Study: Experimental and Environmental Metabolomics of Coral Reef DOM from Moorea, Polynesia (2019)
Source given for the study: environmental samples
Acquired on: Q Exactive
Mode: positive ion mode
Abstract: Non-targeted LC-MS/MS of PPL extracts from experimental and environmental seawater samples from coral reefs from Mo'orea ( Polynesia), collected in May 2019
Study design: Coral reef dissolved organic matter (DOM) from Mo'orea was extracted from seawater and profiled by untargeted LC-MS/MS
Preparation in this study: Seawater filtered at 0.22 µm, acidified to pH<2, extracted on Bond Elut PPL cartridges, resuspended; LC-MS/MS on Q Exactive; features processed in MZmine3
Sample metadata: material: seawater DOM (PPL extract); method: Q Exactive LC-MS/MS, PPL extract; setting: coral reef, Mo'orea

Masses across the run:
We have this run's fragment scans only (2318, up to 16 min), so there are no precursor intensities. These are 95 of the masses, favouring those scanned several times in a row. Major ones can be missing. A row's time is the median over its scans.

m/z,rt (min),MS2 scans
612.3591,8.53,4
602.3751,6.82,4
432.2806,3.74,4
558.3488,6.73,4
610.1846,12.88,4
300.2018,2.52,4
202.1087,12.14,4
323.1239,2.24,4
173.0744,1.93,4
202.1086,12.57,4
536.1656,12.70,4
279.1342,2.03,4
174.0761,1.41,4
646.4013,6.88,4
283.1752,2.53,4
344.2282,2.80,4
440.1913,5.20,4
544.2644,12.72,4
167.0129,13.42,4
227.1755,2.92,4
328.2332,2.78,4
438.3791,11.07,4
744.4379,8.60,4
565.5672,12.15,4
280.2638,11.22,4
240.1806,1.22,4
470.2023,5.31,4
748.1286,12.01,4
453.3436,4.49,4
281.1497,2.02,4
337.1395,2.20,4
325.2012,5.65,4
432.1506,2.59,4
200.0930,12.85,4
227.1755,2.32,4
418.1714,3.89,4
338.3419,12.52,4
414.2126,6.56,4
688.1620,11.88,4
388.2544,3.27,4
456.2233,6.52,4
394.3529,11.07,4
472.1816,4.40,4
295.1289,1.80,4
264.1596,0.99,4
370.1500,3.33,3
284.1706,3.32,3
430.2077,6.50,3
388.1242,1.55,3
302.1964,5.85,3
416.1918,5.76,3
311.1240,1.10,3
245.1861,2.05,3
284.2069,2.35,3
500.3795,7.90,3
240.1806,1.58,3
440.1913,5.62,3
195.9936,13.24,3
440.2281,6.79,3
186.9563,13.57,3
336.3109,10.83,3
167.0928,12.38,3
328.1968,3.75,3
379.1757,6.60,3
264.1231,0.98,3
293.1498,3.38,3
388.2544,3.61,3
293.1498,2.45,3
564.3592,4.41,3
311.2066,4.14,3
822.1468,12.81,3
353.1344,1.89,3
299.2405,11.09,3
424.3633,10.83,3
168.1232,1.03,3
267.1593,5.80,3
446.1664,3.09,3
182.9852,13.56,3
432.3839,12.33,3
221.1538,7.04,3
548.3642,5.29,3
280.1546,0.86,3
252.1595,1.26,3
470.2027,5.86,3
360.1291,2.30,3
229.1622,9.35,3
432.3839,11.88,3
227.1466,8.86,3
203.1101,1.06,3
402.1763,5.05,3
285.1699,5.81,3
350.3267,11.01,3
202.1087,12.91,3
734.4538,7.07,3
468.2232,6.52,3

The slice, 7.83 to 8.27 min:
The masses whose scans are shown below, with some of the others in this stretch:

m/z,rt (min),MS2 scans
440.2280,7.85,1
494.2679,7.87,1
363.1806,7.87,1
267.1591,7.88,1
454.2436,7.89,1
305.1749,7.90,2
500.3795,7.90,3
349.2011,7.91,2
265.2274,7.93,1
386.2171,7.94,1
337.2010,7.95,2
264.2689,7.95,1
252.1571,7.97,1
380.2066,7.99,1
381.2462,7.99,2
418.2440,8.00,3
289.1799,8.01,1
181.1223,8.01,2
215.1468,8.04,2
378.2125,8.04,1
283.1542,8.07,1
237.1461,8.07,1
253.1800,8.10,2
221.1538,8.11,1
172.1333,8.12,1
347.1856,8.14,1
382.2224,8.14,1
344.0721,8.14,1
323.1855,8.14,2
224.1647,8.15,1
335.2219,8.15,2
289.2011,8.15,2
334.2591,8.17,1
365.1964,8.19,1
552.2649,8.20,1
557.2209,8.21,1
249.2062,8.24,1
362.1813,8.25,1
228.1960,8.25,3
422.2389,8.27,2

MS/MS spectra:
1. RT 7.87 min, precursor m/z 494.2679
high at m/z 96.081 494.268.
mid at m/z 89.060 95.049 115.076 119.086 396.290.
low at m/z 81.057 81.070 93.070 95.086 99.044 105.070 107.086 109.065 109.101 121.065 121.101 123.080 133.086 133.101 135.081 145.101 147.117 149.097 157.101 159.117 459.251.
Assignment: Precursor loses H3PO4 to 396.290. Low-mass fragments fit 135.081 C9H11O+, 133.101 C10H13+, 121.101 C9H13+, 121.065 C8H9O+, 119.086 C9H11+, 115.076 C6H11O2+, 109.101 C8H13+, 109.065 C7H9O+, 107.086 C8H11+, 105.070 C8H9+, 99.044 C5H7O2+, 96.081 C6H10N+, 95.086 C7H11+, 95.049 C6H7O+, 93.070 C7H9+, 89.060 C4H9O2+. Formula candidates: C26H41NO6P+ 0.10. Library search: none.

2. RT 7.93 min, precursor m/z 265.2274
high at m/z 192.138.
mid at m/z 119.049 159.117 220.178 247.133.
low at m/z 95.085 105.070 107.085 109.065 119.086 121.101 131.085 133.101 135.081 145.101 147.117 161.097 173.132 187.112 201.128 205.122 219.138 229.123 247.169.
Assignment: Ion formula probably C16H29N2O+. The call may need more than this one scan. Confidence 0.67.
Peak assignments: 119.049 C8H7O+; 119.086 C9H11+; 133.101 C10H13+; 145.101 C11H13+; 173.132 C13H17+; 192.138 C12H18NO+ (loss of C4H11N)

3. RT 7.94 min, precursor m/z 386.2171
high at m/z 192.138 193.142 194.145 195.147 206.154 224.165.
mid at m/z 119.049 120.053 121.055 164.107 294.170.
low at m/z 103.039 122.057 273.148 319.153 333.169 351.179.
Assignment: Likely formula C19H31NO7 ([M+H]+, ion C19H32NO7+). This scan alone may not settle the call. Confidence 0.81.
Peak assignments: 103.039 C4H7O3+; 119.049 C8H7O+; 164.107 C10H14NO+; 192.138 C12H18NO+; 206.154 C13H20NO+; 224.165 C13H22NO2+; 294.170 C16H24NO4+ (loss of C3H8O3)

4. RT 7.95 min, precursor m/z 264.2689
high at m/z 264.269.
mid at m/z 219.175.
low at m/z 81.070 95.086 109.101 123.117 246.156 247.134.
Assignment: Composition C18H34N+; not identified further. This scan alone may not settle the call.

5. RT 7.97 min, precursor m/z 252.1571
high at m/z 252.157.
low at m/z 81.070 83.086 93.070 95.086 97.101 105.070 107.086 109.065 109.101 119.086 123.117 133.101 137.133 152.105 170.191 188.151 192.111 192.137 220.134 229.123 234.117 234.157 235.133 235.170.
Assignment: Ion formula probably C12H23NNaO3+. Confidence 0.51.
Peak assignments: 81.070 C6H9+; 83.086 C6H11+; 93.070 C7H9+; 95.086 C7H11+; 97.101 C7H13+; 105.070 C8H9+; 107.086 C8H11+; 109.065 C7H9O+; 109.101 C8H13+; 119.086 C9H11+; 123.117 C9H15+; 133.101 C10H13+; 137.133 C10H17+; 152.105 C7H15NNaO+; 252.157 C12H23NNaO3+ precursor

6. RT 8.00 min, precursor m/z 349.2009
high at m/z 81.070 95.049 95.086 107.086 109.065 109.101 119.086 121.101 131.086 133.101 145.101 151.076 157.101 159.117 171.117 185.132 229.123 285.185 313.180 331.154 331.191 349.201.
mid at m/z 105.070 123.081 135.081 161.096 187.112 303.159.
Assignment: Likely formula C20H28O5 ([M+H]+, ion C20H29O5+). Confidence 0.89.
Peak assignments: 81.070 C6H9+; 95.049 C6H7O+; 95.086 C7H11+; 105.070 C8H9+; 107.086 C8H11+; 109.065 C7H9O+; 109.101 C8H13+; 119.086 C9H11+; 121.101 C9H13+; 123.081 C8H11O+; 131.086 C10H11+; 133.101 C10H13+; 135.081 C9H11O+; 145.101 C11H13+; 151.076 C9H11O2+; 157.101 C12H13+; 159.117 C12H15+; 161.096 C11H13O+; 171.117 C13H15+; 185.132 C14H17+; 187.112 C13H15O+; 229.123 C15H17O2+; 285.185 C19H25O2+ (loss of CH2O2 + H2O); 303.159 C18H23O4+ (loss of C2H6O); 313.180 C20H25O3+ (loss of 2 H2O); 331.191 C20H27O4+ (loss of H2O); 349.201 C20H29O5+ precursor

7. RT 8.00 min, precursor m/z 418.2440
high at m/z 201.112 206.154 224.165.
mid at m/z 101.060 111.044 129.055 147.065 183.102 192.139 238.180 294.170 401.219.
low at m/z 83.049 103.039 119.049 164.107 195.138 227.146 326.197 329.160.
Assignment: Ion formula probably C20H36NO8+. Confidence 0.74.
Peak assignments: 101.060 C5H9O2+; 103.039 C4H7O3+; 111.044 C6H7O2+; 129.055 C6H9O3+; 147.065 C6H11O4+; 164.107 C10H14NO+; 183.102 C10H15O3+; 192.139 C12H18NO+; 195.138 C12H19O2+; 201.112 C10H17O4+; 206.154 C13H20NO+; 224.165 C13H22NO2+; 238.180 C14H24NO2+; 326.197 C17H28NO5+ (loss of C3H8O3); 329.160 C16H25O7+ (loss of C4H11NO)

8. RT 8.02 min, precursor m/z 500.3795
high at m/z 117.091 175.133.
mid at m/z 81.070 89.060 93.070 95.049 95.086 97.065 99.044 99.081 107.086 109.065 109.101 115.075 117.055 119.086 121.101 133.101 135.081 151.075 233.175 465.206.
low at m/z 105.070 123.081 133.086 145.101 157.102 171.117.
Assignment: [M+NH4]+ of C24H50O9; probably PPG (8), CC(O)COC(C)COC(C)COC(C)COC(C)COC(C)COC(C)COC(C)CO or a near isomer. Confidence 0.79. Likely class: Organooxygen compounds.
Candidates for C24H50O9 [M+NH4]+, with the chance of each: PPG (8), CC(O)COC(C)COC(C)COC(C)COC(C)COC(C)COC(C)COC(C)CO (21%); other (79%)
Peak assignments: 81.070 C6H9+; 89.060 C4H9O2+; 93.070 C7H9+; 95.049 C6H7O+; 95.086 C7H11+; 97.065 C6H9O+; 99.044 C5H7O2+; 99.081 C6H11O+; 105.070 C8H9+; 107.086 C8H11+; 109.065 C7H9O+; 109.101 C8H13+; 115.075 C6H11O2+; 117.055 C5H9O3+; 117.091 C6H13O2+; 119.086 C9H11+; 121.101 C9H13+; 123.081 C8H11O+; 133.086 C6H13O3+; 133.101 C10H13+; 135.081 C9H11O+; 145.101 C11H13+; 151.075 C9H11O2+; 157.102 C12H13+; 171.117 C13H15+; 175.133 C9H19O3+; 233.175 C12H25O4+

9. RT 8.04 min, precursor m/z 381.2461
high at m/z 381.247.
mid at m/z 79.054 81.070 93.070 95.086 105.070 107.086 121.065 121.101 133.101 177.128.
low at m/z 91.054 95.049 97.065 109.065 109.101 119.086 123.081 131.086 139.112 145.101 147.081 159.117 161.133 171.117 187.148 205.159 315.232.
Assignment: Formula candidates: C22H37O3S+ 0.56. If C22H37O3S+: fragments: 315.232 C21H31O2+, 205.159 C14H21O+, 187.148 C14H19+, 177.128 C12H17O+, 171.117 C13H15+, 161.133 C12H17+, 159.117 C12H15+, 147.081 C10H11O+, 145.101 C11H13+, 139.112 C9H15O+, 133.101 C10H13+, 131.086 C10H11+, 123.081 C8H11O+, 121.101 C9H13+, 121.065 C8H9O+, 119.086 C9H11+, 109.101 C8H13+, 109.065 C7H9O+, 107.086 C8H11+, 105.070 C8H9+, 97.065 C6H9O+, 95.086 C7H11+, 95.049 C6H7O+, 93.070 C7H9+, 91.054 C7H7+, 81.070 C6H9+, 79.054 C6H7+. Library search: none.

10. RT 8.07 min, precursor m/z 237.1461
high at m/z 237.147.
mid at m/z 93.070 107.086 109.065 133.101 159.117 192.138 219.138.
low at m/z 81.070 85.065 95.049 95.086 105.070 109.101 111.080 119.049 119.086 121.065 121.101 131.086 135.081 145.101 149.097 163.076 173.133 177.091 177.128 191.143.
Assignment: Low-mass fragments fit 111.080 C7H11O+, 109.101 C8H13+, 95.086 C7H11+, 85.065 C5H9O+, 81.070 C6H9+. Formula: undetermined. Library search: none.

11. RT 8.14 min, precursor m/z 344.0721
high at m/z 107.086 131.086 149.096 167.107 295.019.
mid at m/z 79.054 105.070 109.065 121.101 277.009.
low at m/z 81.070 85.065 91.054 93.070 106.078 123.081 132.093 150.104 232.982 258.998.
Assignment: Low-mass fragments fit 131.086 C10H11+, 121.101 C9H13+, 109.065 C7H9O+, 107.086 C8H11+, 105.070 C8H9+, 93.070 C7H9+, 91.054 C7H7+, 85.065 C5H9O+, 79.054 C6H7+. Formula candidates: C15H19ClNO4S+ 0.16. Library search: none.

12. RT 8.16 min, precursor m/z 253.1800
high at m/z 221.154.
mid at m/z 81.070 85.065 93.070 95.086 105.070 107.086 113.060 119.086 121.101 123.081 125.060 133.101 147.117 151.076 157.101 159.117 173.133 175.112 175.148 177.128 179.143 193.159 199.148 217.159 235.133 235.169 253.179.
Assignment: Composition C15H25O3+; not identified further. Confidence 1.00.
Peak assignments: 81.070 C6H9+; 85.065 C5H9O+; 93.070 C7H9+; 95.086 C7H11+; 105.070 C8H9+; 107.086 C8H11+; 113.060 C6H9O2+; 119.086 C9H11+; 121.101 C9H13+; 123.081 C8H11O+; 125.060 C7H9O2+; 133.101 C10H13+; 147.117 C11H15+; 151.076 C9H11O2+; 157.101 C12H13+; 159.117 C12H15+; 173.133 C13H17+; 175.112 C12H15O+; 175.148 C13H19+ (loss of C2H6O3); 177.128 C12H17O+ (loss of C3H8O2); 179.143 C12H19O+ (loss of C3H6O2); 193.159 C13H21O+ (loss of C2H4O2); 199.148 C15H19+ (loss of 3 H2O); 217.159 C15H21O+ (loss of 2 H2O); 221.154 C14H21O2+ (loss of CH4O); 235.169 C15H23O2+ (loss of H2O); 253.179 C15H25O3+ precursor

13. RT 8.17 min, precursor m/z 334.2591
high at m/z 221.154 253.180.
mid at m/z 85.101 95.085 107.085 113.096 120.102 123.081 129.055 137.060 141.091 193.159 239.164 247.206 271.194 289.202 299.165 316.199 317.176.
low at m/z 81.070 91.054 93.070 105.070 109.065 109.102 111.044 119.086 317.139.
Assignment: Likely formula C17H32O5 ([M+NH4]+, ion C17H36NO5+). Confidence 0.89.
Peak assignments: 81.070 C6H9+; 85.101 C6H13+; 91.054 C7H7+; 93.070 C7H9+; 95.085 C7H11+; 105.070 C8H9+; 107.085 C8H11+; 109.065 C7H9O+; 109.102 C8H13+; 111.044 C6H7O2+; 113.096 C7H13O+; 119.086 C9H11+; 123.081 C8H11O+; 129.055 C6H9O3+; 137.060 C8H9O2+; 141.091 C8H13O2+; 221.154 C14H21O2+; 239.164 C14H23O3+; 253.180 C15H25O3+

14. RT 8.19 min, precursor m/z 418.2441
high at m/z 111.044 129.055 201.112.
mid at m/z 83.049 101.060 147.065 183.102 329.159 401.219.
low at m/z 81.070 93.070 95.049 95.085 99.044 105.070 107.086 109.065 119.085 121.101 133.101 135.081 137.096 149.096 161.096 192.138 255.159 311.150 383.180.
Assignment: Composition C20H36NO8+; not identified further. Confidence 1.00.
Peak assignments: 81.070 C6H9+; 83.049 C5H7O+; 93.070 C7H9+; 95.085 C7H11+; 99.044 C5H7O2+; 101.060 C5H9O2+; 107.086 C8H11+; 109.065 C7H9O+; 111.044 C6H7O2+; 119.085 C9H11+; 129.055 C6H9O3+; 133.101 C10H13+; 135.081 C9H11O+; 147.065 C6H11O4+; 183.102 C10H15O3+; 192.138 C12H18NO+; 201.112 C10H17O4+; 255.159 C14H23O4+; 329.159 C16H25O7+ (loss of C4H11NO)

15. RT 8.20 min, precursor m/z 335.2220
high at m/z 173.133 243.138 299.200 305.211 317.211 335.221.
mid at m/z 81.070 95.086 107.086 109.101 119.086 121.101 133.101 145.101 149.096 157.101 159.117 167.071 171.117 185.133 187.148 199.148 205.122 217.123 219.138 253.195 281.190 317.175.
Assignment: Likely formula C20H30O4 ([M+H]+, ion C20H31O4+). Confidence 0.83.
Peak assignments: 81.070 C6H9+; 95.086 C7H11+; 107.086 C8H11+; 109.101 C8H13+; 119.086 C9H11+; 121.101 C9H13+; 133.101 C10H13+; 145.101 C11H13+; 149.096 C10H13O+; 157.101 C12H13+; 159.117 C12H15+; 167.071 C9H11O3+; 171.117 C13H15+; 173.133 C13H17+; 185.133 C14H17+; 187.148 C14H19+; 199.148 C15H19+; 205.122 C13H17O2+; 217.123 C14H17O2+; 219.138 C14H19O2+; 253.195 C19H25+; 281.190 C20H25O+ (loss of 3 H2O); 299.200 C20H27O2+ (loss of 2 H2O); 305.211 C19H29O3+ (loss of CH2O); 317.211 C20H29O3+ (loss of H2O); 335.221 C20H31O4+ precursor

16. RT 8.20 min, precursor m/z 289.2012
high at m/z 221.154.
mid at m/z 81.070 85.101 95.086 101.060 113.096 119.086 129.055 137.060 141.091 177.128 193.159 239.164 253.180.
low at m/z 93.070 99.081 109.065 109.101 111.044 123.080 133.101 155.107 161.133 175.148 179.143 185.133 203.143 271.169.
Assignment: Likely formula C15H28O5 ([M+H]+, ion C15H29O5+). Confidence 0.99.
Peak assignments: 81.070 C6H9+; 85.101 C6H13+; 93.070 C7H9+; 95.086 C7H11+; 99.081 C6H11O+; 101.060 C5H9O2+; 109.065 C7H9O+; 109.101 C8H13+; 111.044 C6H7O2+; 113.096 C7H13O+; 119.086 C9H11+; 123.080 C8H11O+; 129.055 C6H9O3+; 133.101 C10H13+; 137.060 C8H9O2+; 141.091 C8H13O2+; 155.107 C9H15O2+; 161.133 C12H17+; 175.148 C13H19+; 177.128 C12H17O+; 179.143 C12H19O+; 185.133 C14H17+; 193.159 C13H21O+; 203.143 C14H19O+; 221.154 C14H21O2+; 239.164 C14H23O3+; 253.180 C15H25O3+ (loss of 2 H2O)

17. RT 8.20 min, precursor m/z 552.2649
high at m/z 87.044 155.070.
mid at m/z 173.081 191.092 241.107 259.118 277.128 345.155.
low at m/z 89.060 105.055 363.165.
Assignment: Likely CC(O)CC(=O)OC(C)CC(=O)OC(C)CC(=O)OC(C)CC(=O)OC(C)CC(=O)OC(C)CC(=O)O (C24H38O13, [M+NH4]+). Confidence 0.76.
Candidates for C24H38O13 [M+NH4]+, with the chance of each: CC(O)CC(=O)OC(C)CC(=O)OC(C)CC(=O)OC(C)CC(=O)OC(C)CC(=O)OC(C)CC(=O)O (76%); other (24%)
Peak assignments: 87.044 C4H7O2+; 105.055 C4H9O3+; 155.070 C8H11O3+; 173.081 C8H13O4+; 191.092 C8H15O5+; 241.107 C12H17O5+; 259.118 C12H19O6+; 277.128 C12H21O7+; 345.155 C16H25O8+; 363.165 C16H27O9+

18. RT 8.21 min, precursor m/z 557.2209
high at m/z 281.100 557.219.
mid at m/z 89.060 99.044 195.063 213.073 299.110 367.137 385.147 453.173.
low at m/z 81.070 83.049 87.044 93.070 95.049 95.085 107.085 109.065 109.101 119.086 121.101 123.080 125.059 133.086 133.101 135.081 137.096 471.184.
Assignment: Elutes with scan 17, and the two masses fit one molecule, C24H38O13, as [M+NH4]+ there and [M+Na]+ here. Likely CC(O)CC(=O)OC(C)CC(=O)OC(C)CC(=O)OC(C)CC(=O)OC(C)CC(=O)OC(C)CC(=O)O (C24H38O13, [M+Na]+). Confidence 0.74.
Candidates for C24H38O13 [M+Na]+, with the chance of each: CC(O)CC(=O)OC(C)CC(=O)OC(C)CC(=O)OC(C)CC(=O)OC(C)CC(=O)OC(C)CC(=O)O (74%); other (26%)
Peak assignments: 81.070 C6H9+; 83.049 C5H7O+; 87.044 C4H7O2+; 89.060 C4H9O2+; 93.070 C7H9+; 95.049 C6H7O+; 95.085 C7H11+; 99.044 C5H7O2+; 107.085 C8H11+; 109.065 C7H9O+; 109.101 C8H13+; 119.086 C9H11+; 121.101 C9H13+; 123.080 C8H11O+; 125.059 C7H9O2+; 133.086 C6H13O3+ (piece *C(C)OC(=O)CC(C)O); 133.101 C10H13+; 135.081 C9H11O+; 137.096 C9H13O+; 195.063 C8H12NaO4+; 213.073 C8H14NaO5+; 281.100 C12H18NaO6+; 299.110 C12H20NaO7+; 367.137 C16H24NaO8+; 385.147 C16H26NaO9+; 453.173 C20H30NaO10+; 471.184 C20H32NaO11+ (loss of C4H6O2); 557.219 C24H38NaO13+ precursor

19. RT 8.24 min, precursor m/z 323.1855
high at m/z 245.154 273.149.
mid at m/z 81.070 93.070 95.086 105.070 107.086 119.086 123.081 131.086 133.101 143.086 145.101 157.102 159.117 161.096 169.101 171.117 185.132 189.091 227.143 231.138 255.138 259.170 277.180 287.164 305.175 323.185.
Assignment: Likely formula C18H26O5 ([M+H]+, ion C18H27O5+). Confidence 0.90.
Peak assignments: 81.070 C6H9+; 93.070 C7H9+; 95.086 C7H11+; 105.070 C8H9+; 107.086 C8H11+; 119.086 C9H11+; 123.081 C8H11O+; 131.086 C10H11+; 133.101 C10H13+; 143.086 C11H11+; 145.101 C11H13+; 157.102 C12H13+; 159.117 C12H15+; 161.096 C11H13O+; 169.101 C13H13+; 171.117 C13H15+; 185.132 C14H17+; 189.091 C12H13O2+; 227.143 C16H19O+; 231.138 C15H19O2+ (loss of C3H8O3); 245.154 C16H21O2+ (loss of C2H6O3); 255.138 C17H19O2+; 259.170 C17H23O2+ (loss of CH2O2 + H2O); 273.149 C17H21O3+; 277.180 C17H25O3+ (loss of CH2O2); 287.164 C18H23O3+ (loss of 2 H2O); 305.175 C18H25O4+ (loss of H2O); 323.185 C18H27O5+ precursor

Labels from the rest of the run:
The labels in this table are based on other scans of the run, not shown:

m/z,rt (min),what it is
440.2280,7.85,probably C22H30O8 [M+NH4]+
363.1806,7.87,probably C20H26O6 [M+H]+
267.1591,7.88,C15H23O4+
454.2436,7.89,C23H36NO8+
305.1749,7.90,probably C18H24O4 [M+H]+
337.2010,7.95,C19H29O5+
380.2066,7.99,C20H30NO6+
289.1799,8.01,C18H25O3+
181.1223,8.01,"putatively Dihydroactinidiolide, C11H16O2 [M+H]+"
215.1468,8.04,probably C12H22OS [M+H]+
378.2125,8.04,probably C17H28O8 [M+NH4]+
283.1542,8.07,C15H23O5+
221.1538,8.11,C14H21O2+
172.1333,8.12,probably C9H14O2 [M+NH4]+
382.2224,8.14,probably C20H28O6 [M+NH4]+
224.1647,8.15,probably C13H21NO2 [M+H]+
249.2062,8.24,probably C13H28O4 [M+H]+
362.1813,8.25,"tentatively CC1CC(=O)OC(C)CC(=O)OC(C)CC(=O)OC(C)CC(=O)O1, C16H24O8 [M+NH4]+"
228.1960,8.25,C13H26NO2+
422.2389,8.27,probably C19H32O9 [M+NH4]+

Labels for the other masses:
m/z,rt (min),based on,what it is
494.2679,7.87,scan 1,no label
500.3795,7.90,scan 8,"likely PPG (8) or an isomer, C24H50O9 [M+NH4]+, usually a lab contaminant"
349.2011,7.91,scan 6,probably C20H28O5 [M+H]+
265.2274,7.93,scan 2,tentatively C16H29N2O+
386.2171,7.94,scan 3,probably C19H31NO7 [M+H]+
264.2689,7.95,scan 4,probably C18H34N+
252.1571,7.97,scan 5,tentatively C12H23NNaO3+
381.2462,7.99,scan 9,no label
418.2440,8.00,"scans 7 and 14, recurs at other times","tentatively C20H36NO8+ (perhaps background, or a peak's tail)"
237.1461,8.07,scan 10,no label
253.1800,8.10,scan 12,C15H25O3+
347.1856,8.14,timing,probably [M+H-H2O]+ of the molecule that gives 382.2224 (C20H28O6)
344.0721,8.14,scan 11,no label
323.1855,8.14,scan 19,probably C18H26O5 [M+H]+
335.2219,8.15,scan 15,probably C20H30O4 [M+H]+
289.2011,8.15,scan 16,probably C15H28O5 [M+H]+
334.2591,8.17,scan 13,probably C17H32O5 [M+NH4]+
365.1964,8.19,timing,probably [M+H]+ of the molecule that gives 382.2224 (C20H28O6)
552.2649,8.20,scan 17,"likely CC(O)CC(=O)OC(C)CC(=O)OC(C)CC(=O)OC(C)CC(=O)OC(C)CC(=O)OC(C)CC(=O)O, C24H38O13 [M+NH4]+, usually a lab contaminant"
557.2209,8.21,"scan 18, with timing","probably [M+Na]+ of the molecule that gives 552.2649 (C24H38O13), usually a lab contaminant"

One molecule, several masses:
- At 8.14 min, 3 masses probably come from one molecule, C20H28O6: 382.2224 [M+NH4]+, 365.1964 [M+H]+ and 347.1856 [M+H-H2O]+.
- At 8.20 min, 2 masses probably come from one molecule, likely CC(O)CC(=O)OC(C)CC(=O)OC(C)CC(=O)OC(C)CC(=O)OC(C)CC(=O)OC(C)CC(=O)O (C24H38O13), usually a lab contaminant: 552.2649 [M+NH4]+ and 557.2209 [M+Na]+.